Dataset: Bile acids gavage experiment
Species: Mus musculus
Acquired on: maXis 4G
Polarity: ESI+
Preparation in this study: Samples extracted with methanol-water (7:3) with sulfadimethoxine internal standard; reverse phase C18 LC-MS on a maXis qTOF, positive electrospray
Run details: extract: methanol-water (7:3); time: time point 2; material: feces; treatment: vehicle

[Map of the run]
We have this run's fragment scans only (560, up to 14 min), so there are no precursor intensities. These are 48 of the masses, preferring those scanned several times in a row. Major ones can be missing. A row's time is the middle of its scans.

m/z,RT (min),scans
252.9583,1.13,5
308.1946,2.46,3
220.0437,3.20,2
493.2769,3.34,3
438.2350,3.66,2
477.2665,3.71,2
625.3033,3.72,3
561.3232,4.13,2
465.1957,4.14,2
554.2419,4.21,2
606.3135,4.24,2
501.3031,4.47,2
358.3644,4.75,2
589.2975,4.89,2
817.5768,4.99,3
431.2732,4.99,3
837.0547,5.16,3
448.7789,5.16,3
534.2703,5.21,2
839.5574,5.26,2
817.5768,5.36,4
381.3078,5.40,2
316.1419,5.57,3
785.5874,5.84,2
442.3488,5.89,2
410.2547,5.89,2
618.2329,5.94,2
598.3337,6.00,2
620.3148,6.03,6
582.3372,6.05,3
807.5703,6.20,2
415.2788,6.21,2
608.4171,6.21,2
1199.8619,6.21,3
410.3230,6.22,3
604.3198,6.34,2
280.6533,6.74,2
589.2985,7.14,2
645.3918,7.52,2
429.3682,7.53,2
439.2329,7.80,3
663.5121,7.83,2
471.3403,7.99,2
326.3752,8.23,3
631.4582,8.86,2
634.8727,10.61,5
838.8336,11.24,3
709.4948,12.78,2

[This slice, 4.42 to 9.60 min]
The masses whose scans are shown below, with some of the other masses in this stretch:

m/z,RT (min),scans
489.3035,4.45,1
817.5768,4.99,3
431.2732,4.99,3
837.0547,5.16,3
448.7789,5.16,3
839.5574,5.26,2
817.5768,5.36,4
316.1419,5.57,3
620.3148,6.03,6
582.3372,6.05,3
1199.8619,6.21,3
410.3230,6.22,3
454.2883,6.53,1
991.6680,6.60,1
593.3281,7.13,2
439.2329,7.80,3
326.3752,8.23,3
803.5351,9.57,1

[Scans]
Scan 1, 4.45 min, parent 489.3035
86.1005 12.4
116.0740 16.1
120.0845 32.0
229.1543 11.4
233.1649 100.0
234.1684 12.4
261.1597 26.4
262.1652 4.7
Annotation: Ion formula C26H41N4O5+; adduct and structure open. Class: Polypeptides.
Fragment ions: m/z 229.1543 C11H21N2O3+ | m/z 233.1649 C14H21N2O+ | m/z 261.1597 C15H21N2O2+

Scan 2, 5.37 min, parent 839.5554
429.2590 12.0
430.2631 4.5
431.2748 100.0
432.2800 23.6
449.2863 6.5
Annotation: Ion formula C48H80NaO10+; adduct and structure open. Class: Steroids and steroid derivatives.
Fragment ions: m/z 429.2590 C33H33+ | m/z 431.2748 C33H35+

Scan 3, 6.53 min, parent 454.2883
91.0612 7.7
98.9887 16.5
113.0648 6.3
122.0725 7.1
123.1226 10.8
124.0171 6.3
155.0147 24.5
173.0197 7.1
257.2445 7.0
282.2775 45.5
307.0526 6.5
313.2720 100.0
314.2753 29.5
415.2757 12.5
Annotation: Lipid: LPE 16:0 (C21H44NO7P, [M+H]+).

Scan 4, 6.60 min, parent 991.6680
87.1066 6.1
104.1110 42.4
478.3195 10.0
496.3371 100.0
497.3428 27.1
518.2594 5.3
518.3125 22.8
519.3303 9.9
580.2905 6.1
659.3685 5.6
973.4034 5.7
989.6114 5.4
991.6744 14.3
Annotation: Ion formula C48H101N2O14P2+; adduct and structure open. Class: Glycerophospholipids.

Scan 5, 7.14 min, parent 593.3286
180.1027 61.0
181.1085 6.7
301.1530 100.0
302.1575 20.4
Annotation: Ion formula C33H45N4O6+; adduct and structure open. Class: Tetrapyrroles and derivatives.
Fragment ions: m/z 180.1027 C10H14NO2+ | m/z 301.1530 C14H23NO6+•

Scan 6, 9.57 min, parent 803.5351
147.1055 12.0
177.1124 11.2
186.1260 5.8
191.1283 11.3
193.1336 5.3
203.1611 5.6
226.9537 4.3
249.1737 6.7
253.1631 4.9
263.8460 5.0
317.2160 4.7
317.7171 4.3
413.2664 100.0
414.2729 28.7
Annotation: Ion formula C48H76NaO8+; adduct and structure open. Class: Steroids and steroid derivatives.
Fragment ions: m/z 191.1283 C9H19O4+ | m/z 413.2664 C24H38NaO4+ | m/z 414.2729 C24H39NaO4+•

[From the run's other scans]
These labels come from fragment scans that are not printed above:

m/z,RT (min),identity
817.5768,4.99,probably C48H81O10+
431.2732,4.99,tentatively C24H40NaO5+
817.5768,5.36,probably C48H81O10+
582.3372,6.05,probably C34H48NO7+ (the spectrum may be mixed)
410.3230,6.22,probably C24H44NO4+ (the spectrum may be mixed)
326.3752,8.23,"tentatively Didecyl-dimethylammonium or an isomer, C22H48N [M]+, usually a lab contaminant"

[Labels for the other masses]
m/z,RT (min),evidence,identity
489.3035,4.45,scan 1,C26H41N4O5+
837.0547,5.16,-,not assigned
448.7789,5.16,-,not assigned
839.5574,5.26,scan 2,C48H80NaO10+
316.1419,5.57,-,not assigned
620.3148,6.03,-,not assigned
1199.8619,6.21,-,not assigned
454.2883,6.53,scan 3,"LPE 16:0, C21H44NO7P [M+H]+"
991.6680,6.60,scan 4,C48H101N2O14P2+
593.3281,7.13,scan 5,C33H45N4O6+
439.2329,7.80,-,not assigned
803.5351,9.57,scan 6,C48H76NaO8+